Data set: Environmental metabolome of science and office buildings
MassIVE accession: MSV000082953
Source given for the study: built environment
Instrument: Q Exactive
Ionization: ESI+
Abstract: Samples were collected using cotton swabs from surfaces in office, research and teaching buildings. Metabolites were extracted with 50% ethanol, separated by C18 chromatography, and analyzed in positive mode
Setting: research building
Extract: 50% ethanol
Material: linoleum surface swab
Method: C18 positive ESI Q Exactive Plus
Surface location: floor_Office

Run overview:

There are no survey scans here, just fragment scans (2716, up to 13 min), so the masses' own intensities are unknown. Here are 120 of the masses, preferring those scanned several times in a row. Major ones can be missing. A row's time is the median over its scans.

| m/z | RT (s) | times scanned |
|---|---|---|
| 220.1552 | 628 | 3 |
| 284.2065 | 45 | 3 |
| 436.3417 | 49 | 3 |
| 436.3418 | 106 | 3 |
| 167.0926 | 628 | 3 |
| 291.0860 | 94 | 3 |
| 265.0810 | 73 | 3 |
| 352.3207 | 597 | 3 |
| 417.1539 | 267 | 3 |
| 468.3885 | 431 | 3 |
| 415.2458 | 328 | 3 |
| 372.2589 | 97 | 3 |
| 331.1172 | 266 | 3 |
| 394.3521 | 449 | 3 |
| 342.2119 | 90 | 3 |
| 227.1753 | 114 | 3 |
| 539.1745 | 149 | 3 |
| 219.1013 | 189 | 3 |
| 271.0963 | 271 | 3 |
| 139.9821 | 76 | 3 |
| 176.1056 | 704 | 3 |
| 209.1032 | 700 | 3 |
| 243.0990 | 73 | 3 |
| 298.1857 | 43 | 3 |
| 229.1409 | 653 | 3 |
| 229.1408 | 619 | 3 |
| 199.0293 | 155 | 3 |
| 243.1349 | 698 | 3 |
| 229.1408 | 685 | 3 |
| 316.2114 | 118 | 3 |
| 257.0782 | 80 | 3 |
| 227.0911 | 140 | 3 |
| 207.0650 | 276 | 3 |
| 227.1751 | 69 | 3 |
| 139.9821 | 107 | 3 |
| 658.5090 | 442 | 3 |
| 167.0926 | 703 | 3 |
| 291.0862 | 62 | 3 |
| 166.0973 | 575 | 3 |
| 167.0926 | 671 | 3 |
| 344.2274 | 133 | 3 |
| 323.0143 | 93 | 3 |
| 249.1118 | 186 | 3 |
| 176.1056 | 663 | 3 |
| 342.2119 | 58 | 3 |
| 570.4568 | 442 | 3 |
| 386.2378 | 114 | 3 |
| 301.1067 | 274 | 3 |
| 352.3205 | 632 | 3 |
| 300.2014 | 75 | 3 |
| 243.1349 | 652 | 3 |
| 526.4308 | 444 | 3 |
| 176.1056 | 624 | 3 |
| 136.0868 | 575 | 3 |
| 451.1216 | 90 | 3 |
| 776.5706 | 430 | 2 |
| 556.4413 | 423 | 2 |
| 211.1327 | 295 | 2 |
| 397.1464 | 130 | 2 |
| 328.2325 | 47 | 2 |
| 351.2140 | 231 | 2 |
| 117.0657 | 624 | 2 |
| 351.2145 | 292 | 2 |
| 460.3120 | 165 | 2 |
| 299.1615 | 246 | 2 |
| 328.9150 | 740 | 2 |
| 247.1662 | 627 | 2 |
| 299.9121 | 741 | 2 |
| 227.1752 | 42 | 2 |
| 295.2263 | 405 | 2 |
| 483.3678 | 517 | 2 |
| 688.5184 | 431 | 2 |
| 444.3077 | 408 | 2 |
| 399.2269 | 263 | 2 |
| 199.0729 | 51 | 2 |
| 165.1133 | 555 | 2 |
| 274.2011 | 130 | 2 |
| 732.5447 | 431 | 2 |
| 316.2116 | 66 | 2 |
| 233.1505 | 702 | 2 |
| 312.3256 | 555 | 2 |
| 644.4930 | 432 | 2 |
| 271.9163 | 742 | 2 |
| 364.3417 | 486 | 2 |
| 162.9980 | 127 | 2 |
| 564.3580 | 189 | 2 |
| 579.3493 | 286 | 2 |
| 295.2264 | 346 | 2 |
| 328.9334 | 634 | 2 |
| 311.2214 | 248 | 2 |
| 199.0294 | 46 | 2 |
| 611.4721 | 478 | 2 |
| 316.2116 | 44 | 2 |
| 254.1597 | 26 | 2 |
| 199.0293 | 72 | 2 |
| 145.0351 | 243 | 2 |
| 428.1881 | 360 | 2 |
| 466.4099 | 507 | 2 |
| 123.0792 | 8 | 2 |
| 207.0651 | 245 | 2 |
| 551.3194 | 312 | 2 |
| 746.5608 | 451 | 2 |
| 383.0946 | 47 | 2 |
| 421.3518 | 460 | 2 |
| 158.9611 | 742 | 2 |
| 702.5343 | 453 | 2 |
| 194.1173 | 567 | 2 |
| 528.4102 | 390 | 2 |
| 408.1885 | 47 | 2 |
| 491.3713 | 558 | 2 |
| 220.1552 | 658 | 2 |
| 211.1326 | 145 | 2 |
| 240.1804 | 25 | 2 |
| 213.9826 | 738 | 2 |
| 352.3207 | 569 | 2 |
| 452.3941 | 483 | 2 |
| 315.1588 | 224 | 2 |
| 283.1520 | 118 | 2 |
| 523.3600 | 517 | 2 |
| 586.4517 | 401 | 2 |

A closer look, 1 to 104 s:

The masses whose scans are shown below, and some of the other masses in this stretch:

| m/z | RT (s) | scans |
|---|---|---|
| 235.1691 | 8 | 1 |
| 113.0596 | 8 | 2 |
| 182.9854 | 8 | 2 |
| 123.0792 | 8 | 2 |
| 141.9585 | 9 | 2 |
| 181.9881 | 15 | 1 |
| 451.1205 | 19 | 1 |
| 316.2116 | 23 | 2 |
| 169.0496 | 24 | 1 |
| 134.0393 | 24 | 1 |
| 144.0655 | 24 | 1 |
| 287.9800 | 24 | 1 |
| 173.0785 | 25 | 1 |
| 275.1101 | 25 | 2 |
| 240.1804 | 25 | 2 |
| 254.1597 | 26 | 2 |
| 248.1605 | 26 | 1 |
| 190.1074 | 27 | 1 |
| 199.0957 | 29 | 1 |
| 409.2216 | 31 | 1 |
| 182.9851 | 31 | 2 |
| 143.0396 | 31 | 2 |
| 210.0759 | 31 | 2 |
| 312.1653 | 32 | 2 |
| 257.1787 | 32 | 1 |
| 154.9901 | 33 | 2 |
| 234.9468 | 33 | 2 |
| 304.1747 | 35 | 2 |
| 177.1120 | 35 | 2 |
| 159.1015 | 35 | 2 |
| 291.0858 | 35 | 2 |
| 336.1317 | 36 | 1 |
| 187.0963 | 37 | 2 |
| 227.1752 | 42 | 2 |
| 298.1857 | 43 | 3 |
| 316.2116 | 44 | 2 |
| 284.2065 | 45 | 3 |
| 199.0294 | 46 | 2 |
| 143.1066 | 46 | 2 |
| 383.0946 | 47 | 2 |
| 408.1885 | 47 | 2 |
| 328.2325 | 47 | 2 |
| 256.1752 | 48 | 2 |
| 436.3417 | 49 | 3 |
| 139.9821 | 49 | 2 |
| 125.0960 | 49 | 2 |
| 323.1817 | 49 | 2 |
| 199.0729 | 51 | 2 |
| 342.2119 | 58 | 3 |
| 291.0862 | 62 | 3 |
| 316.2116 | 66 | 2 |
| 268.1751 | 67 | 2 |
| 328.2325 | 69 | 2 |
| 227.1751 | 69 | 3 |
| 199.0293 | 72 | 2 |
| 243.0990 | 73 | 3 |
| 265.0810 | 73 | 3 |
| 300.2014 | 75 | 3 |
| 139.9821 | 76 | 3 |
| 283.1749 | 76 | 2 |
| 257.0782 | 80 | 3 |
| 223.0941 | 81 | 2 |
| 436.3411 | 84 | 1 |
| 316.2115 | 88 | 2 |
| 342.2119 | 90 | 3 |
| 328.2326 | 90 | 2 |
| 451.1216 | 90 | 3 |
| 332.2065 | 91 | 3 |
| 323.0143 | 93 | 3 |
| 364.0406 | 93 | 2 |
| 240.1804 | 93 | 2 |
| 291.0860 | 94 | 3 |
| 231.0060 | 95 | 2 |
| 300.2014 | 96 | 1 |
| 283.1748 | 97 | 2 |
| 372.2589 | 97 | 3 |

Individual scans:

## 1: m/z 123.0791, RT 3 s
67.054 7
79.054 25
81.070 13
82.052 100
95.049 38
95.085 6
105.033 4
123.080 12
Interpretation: Composition C8H11O+; not identified further.

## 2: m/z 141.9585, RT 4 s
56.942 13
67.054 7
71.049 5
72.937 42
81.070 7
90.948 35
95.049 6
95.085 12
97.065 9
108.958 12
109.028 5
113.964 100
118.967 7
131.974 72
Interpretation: Reads as inorganic or metal-containing ion. (p = 0.80)

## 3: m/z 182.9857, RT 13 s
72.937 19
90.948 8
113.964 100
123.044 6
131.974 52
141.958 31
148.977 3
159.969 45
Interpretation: Reads as inorganic or metal-containing ion. (p = 0.80)

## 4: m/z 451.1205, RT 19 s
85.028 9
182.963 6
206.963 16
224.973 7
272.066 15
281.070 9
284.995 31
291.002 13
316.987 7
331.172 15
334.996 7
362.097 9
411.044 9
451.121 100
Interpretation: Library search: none. Formula: undetermined. Small ions: 85.028 C4H5O2+.

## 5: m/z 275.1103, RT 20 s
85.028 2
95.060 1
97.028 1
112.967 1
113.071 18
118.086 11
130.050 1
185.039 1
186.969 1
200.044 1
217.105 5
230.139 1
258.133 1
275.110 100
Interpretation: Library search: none. Formula: undetermined. Small ions: 118.086 C5H12NO2+, 113.071 C5H9N2O+, 95.060 C5H7N2+, 85.028 C4H5O2+.

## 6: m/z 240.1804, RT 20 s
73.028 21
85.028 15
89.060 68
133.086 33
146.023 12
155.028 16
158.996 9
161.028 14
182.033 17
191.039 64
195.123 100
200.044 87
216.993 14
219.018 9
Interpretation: Best ion formula, uncertain: C10H26NO5+. Some main peaks are unassigned, so the spectrum may be mixed.

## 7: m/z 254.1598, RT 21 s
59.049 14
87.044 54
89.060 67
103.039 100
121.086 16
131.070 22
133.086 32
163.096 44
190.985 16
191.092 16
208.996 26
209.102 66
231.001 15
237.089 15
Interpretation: Likely formula C10H20O6 ([M+NH4]+, ion C10H24NO6+). (p = 0.88).
Peak formulas, by exact mass: 209.102 C8H17O6+ (loss of C2H7N); 191.092 C8H15O5+; 163.096 C7H15O4+ (loss of C3H9NO2); 133.086 C6H13O3+; 131.070 C6H11O3+; 121.086 C5H13O3+; 103.039 C4H7O3+; 89.060 C4H9O2+; 87.044 C4H7O2+; 59.049 C3H7O+

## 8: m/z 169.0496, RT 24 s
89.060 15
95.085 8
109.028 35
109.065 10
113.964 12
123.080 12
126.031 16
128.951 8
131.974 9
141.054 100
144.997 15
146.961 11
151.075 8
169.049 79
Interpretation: Likely formula C8H8O4 ([M+H]+, ion C8H9O4+). (p = 0.85).
Peak formulas, by exact mass: 169.049 C8H9O4+ precursor; 141.054 C7H9O3+ (loss of CO); 126.031 C6H6O3+•; 109.028 C6H5O2+ (loss of C2H4O2)

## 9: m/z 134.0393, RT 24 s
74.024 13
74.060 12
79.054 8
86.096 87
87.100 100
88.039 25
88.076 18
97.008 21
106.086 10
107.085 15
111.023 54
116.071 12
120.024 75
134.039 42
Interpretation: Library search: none. Formula: undetermined. Small ions: 74.060 C3H8NO+.

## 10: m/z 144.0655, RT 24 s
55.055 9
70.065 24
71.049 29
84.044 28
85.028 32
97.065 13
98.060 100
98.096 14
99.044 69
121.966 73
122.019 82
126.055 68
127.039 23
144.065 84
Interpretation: Composition C6H10NO3+; not identified further. A better scan would help confirm this. (p = 0.94).
Peak formulas, by exact mass: 144.065 C6H10NO3+ precursor; 127.039 C6H7O3+ (loss of NH3); 126.055 C6H8NO2+ (loss of H2O); 99.044 C5H7O2+ (loss of CH3NO); 98.060 C5H8NO+ (loss of CH2O2); 85.028 C4H5O2+ (loss of C2H5NO); 84.044 C4H6NO+ (loss of C2H4O2); 71.049 C4H7O+ (loss of C2H3NO2); 70.065 C4H8N+ (loss of C2H2O3); 55.055 C4H7+ (loss of C2H3NO3)

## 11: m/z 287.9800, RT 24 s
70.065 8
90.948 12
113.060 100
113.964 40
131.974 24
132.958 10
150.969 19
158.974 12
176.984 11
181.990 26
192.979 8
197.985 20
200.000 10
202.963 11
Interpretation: Likely iron adduct ion: FeC8H10NO7+. (p = 0.87)

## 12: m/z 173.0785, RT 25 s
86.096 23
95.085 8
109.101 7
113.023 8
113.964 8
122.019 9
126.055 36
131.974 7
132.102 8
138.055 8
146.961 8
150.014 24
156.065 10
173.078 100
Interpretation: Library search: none. Formula: undetermined. Small ions: 126.055 C6H8NO2+, 113.023 C5H5O3+.

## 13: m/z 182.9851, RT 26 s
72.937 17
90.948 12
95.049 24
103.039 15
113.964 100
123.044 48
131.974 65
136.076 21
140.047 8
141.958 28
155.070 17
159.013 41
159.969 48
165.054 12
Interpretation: Likely iron adduct ion: FeC5H7N2O2+. (p = 0.88)

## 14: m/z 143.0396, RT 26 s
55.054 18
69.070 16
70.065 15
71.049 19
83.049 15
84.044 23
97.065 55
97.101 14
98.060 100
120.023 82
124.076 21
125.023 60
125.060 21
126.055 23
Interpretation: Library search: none. Formula: undetermined. Small ions: 98.060 C5H8NO+, 97.065 C6H9O+, 84.044 C4H6NO+, 83.049 C5H7O+, 71.049 C4H7O+, 70.065 C4H8N+, 69.070 C5H9+.

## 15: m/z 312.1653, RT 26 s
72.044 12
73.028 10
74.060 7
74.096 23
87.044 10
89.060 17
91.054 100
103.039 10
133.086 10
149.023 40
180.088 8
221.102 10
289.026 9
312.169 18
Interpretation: Best ion formula, uncertain: C12H26NO8+. A better scan would help confirm this. (p = 0.80).
Peak formulas, by exact mass: 221.102 C9H17O6+ (loss of C3H9NO2); 149.023 C8H5O3+; 133.086 C6H13O3+; 103.039 C4H7O3+; 91.054 C7H7+; 89.060 C4H9O2+; 87.044 C4H7O2+; 74.096 C4H12N+; 74.060 C3H8NO+; 73.028 C3H5O2+; 72.044 C3H6NO+

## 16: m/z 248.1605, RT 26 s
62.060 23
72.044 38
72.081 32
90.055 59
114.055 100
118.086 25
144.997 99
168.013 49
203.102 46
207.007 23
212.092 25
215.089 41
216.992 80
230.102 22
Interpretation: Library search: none. Formula: undetermined. Neutral losses: C2H7N to 203.102. Small ions: 118.086 C5H12NO2+, 114.055 C5H8NO2+, 90.055 C3H8NO2+, 72.081 C4H10N+, 72.044 C3H6NO+, 62.060 C2H8NO+.

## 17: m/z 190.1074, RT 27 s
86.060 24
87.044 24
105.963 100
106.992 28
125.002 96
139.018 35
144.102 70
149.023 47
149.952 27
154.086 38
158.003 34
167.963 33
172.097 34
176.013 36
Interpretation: Composition C8H16NO4+; not identified further. Some main peaks are unassigned, so the spectrum may be mixed.

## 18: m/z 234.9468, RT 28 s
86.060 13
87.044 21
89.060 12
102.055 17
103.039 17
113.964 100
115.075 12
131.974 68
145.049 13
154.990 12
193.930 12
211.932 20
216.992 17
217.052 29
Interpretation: Likely iron adduct ion: FeC4H7N2O4S+. (p = 0.63)

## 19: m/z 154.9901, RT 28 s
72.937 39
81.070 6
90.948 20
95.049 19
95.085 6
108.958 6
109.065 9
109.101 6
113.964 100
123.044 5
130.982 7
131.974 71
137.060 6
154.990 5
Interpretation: Reads as inorganic or metal-containing ion. (p = 0.80)

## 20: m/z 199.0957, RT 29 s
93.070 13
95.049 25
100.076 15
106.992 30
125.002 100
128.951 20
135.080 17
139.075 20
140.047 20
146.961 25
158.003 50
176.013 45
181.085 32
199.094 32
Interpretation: Likely formula C10H14O4 ([M+H]+, ion C10H15O4+). Some main peaks are unassigned, so the spectrum may be mixed.

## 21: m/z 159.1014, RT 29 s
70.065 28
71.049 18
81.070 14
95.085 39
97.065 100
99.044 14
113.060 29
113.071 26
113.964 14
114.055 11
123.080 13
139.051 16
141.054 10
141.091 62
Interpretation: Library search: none. Formula: undetermined. Neutral losses: H2O to 141.091, 2 H2O to 123.080, C2H6O to 113.060, CH2O2 + H2O to 95.085. Small ions: 141.091 C8H13O2+, 114.055 C5H8NO2+, 113.071 C5H9N2O+, 113.060 C6H9O2+, 99.044 C5H7O2+, 97.065 C6H9O+, 95.085 C7H11+, 81.070 C6H9+, 71.049 C4H7O+.

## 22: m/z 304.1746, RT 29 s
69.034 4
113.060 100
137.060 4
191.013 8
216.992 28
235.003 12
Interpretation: [M+NH4]+ of C14H22O6, probably C=C(C)C(=O)OCCOCCOCCOC(=O)C(=C)C. (p = 0.70).
Structure candidates for C14H22O6 [M+NH4]+, most likely first: C=C(C)C(=O)OCCOCCOCCOC(=O)C(=C)C 0.70; none of these 0.30
Peak formulas, by exact mass: 137.060 C8H9O2+; 113.060 C6H9O2+ (piece *CCOC(=O)C(=C)C)

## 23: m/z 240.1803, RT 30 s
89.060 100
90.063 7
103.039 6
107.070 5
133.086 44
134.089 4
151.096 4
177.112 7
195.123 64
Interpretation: [M+NH4]+ of C10H22O5, probably 3,6,9,12-Tetraoxatetradecan-1-ol, CCOCCOCCOCCOCCO. (p = 0.76). Class: Organooxygen compounds.
Structure candidates for C10H22O5 [M+NH4]+, most likely first: 3,6,9,12-Tetraoxatetradecan-1-ol, CCOCCOCCOCCOCCO 0.76; none of these 0.24
Peak formulas, by exact mass: 195.123 C8H19O5+ (loss of C2H7N); 177.112 C8H17O4+; 151.096 C6H15O4+ (piece *OCCOCCOCCO); 107.070 C4H11O3+ (piece *OCCOCCO); 103.039 C4H7O3+; 89.060 C4H9O2+

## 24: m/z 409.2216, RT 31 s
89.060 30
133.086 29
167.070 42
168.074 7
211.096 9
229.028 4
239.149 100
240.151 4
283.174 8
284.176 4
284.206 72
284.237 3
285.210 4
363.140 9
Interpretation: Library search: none. Formula: undetermined. Small ions: 133.086 C6H13O3+, 89.060 C4H9O2+.

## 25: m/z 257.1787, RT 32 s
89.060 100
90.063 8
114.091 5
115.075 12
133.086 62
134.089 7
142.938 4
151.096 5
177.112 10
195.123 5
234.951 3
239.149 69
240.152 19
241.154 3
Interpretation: [M+NH4]+ of C10H22O6; a weak lead is pentaethylene glycol, OCCOCCOCCOCCOCCO or something close to it. The selected precursor is its M+1 isotope peak. (p = 0.52)

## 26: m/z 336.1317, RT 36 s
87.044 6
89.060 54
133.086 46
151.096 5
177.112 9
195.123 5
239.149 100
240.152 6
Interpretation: [M+NH4]+ of C10H22O9S; best candidate, uncertain: O=S(=O)(O)OCCOCCOCCOCCOCCO. (p = 0.68).
Structure candidates for C10H22O9S [M+NH4]+, most likely first: O=S(=O)(O)OCCOCCOCCOCCOCCO 0.68; none of these 0.32
Peak formulas, by exact mass: 239.149 C10H23O6+ (loss of H3NO3S); 195.123 C8H19O5+; 177.112 C8H17O4+; 151.096 C6H15O4+; 133.086 C6H13O3+; 89.060 C4H9O2+; 87.044 C4H7O2+

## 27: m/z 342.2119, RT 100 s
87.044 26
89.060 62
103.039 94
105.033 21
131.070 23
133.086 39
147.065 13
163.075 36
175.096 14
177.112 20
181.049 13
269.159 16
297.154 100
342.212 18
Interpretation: [M+NH4]+ of C14H28O8; a weak lead is CCOC(=O)COCCOCCOCCOCCOCCO or something close to it. (p = 0.51).
Structure candidates for C14H28O8 [M+NH4]+, most likely first: CCOC(=O)COCCOCCOCCOCCOCCO 0.35; none of these 0.65
Peak formulas, by exact mass: 342.212 C14H32NO8+ precursor; 297.154 C12H25O8+ (loss of C2H7N); 269.159 C11H25O7+ (loss of C3H7NO); 181.049 C9H9O4+; 177.112 C8H17O4+; 175.096 C8H15O4+; 163.075 C10H11O2+; 147.065 C6H11O4+; 133.086 C6H13O3+; 131.070 C6H11O3+; 105.033 C7H5O+; 103.039 C4H7O3+; 89.060 C4H9O2+; 87.044 C4H7O2+

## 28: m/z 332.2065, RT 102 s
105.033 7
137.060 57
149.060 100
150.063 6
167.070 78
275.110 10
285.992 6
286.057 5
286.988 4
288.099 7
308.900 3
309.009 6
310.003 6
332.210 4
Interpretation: Likely formula C16H26O6 ([M+NH4]+, ion C16H30NO6+). A better scan would help confirm this. (p = 0.72).
Peak formulas, by exact mass: 332.210 C16H30NO6+ precursor; 167.070 C9H11O3+; 149.060 C9H9O2+; 137.060 C8H9O2+; 105.033 C7H5O+

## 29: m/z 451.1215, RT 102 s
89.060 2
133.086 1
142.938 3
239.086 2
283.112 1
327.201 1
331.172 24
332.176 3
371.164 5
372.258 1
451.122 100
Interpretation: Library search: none. Formula: undetermined. Neutral losses: SO3 to 371.164. Small ions: 133.086 C6H13O3+, 89.060 C4H9O2+.

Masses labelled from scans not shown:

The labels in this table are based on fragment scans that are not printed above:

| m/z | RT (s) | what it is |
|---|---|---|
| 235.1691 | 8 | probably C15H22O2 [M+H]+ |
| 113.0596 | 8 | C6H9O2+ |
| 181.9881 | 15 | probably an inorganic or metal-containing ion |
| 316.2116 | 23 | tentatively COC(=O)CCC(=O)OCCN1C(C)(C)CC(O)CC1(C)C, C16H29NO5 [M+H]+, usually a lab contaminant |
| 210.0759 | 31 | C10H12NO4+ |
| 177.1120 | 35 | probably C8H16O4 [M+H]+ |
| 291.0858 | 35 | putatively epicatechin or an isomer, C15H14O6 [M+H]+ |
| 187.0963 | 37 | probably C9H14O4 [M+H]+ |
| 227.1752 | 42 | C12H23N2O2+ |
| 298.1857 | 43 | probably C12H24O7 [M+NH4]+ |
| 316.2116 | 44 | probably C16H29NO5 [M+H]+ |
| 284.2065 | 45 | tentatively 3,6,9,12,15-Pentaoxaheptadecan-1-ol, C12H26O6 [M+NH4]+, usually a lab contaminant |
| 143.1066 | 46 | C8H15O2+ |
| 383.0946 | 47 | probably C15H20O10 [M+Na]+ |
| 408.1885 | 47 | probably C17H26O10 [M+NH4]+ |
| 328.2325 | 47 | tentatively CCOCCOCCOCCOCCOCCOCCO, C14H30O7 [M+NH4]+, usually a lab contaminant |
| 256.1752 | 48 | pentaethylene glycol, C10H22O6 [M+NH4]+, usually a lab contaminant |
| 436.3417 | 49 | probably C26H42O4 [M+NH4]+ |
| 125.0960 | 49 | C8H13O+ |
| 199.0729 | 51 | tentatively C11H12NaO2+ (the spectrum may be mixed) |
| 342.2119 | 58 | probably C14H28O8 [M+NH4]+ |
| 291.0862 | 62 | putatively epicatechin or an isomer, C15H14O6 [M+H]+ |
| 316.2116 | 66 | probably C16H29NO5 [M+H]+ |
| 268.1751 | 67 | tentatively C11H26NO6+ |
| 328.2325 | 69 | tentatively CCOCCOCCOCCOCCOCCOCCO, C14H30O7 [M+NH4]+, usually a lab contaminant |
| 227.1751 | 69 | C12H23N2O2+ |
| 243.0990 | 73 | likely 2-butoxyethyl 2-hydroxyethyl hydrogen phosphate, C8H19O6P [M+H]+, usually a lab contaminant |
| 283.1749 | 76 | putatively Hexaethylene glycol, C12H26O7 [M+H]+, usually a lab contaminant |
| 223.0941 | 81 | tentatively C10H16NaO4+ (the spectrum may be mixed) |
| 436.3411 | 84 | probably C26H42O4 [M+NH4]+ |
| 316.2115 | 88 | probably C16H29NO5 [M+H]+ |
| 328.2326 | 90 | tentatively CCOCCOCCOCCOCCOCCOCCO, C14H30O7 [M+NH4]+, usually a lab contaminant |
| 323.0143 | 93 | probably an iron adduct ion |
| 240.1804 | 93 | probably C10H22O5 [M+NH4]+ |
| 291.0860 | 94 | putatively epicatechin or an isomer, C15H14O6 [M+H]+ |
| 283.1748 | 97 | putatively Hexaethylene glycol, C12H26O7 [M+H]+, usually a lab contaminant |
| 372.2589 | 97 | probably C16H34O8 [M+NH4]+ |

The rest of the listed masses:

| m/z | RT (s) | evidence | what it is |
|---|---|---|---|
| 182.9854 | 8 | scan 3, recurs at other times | probably an inorganic or metal-containing ion (perhaps background, or a peak's tail) |
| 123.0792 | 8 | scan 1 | probably C8H11O+ |
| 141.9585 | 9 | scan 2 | probably an inorganic or metal-containing ion |
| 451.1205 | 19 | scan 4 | unassigned |
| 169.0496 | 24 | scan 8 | probably C8H8O4 [M+H]+ |
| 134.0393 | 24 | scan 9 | unassigned |
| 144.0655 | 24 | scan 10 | probably C6H10NO3+ |
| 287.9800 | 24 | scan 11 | probably an iron adduct ion |
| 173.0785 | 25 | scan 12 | unassigned |
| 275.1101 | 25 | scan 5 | unassigned |
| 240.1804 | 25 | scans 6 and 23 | likely 3,6,9,12-Tetraoxatetradecan-1-ol, C10H22O5 [M+NH4]+, usually a lab contaminant |
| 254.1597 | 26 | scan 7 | probably C10H20O6 [M+NH4]+ |
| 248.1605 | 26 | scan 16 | unassigned |
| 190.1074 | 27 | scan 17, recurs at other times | probably C8H16NO4+ (the spectrum may be mixed) (perhaps background, or a peak's tail) |
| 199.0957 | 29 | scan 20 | probably C10H14O4 [M+H]+ (the spectrum may be mixed) |
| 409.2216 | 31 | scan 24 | unassigned |
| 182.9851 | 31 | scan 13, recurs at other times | probably an iron adduct ion (perhaps background, or a peak's tail) |
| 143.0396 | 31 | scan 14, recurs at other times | unassigned (perhaps background, or a peak's tail) |
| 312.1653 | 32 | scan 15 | tentatively C12H26NO8+ |
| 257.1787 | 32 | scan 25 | perhaps an isotope peak of C10H26NO6+ |
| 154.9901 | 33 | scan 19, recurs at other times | probably an inorganic or metal-containing ion (perhaps background, or a peak's tail) |
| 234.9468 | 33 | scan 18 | probably an iron adduct ion |
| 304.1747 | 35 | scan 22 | likely C=C(C)C(=O)OCCOCCOCCOC(=O)C(=C)C, C14H22O6 [M+NH4]+, usually a lab contaminant |
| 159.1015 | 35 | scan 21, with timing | probably [M+H-H2O]+ of the molecule that gives 177.1120 (C8H16O4) |
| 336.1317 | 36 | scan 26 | tentatively O=S(=O)(O)OCCOCCOCCOCCOCCO, C10H22O9S [M+NH4]+, usually a lab contaminant |
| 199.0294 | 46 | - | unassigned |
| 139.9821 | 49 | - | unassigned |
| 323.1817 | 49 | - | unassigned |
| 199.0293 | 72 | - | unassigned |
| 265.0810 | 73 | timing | probably [M+Na]+ of the molecule that gives 243.0990 (C8H19O6P), usually a lab contaminant |
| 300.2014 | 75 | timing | probably [M+NH4]+ of the molecule that gives 283.1749 (putatively Hexaethylene glycol), usually a lab contaminant |
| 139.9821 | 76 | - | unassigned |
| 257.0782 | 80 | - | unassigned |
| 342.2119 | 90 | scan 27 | tentatively CCOC(=O)COCCOCCOCCOCCOCCO or an isomer, C14H28O8 [M+NH4]+, usually a lab contaminant |
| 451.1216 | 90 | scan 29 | unassigned |
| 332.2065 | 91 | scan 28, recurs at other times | probably C16H26O6 [M+NH4]+ (perhaps background, or a peak's tail) |
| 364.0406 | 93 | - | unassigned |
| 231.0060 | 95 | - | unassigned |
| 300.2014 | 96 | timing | probably [M+NH4]+ of the molecule that gives 283.1748 (putatively Hexaethylene glycol), usually a lab contaminant |

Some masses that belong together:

- At 35 s, 2 masses probably come from one molecule, C8H16O4: 177.1120 [M+H]+ and 159.1015 [M+H-H2O]+.
- At 73 s, 2 masses probably come from one molecule, likely 2-butoxyethyl 2-hydroxyethyl hydrogen phosphate (C8H19O6P), usually a lab contaminant: 243.0990 [M+H]+ and 265.0810 [M+Na]+.
- At 76 s, 2 masses probably come from one molecule, putatively Hexaethylene glycol (C12H26O7), usually a lab contaminant: 283.1749 [M+H]+ and 300.2014 [M+NH4]+.
- At 97 s, 2 masses probably come from one molecule, putatively Hexaethylene glycol (C12H26O7), usually a lab contaminant: 283.1748 [M+H]+ and 300.2014 [M+NH4]+.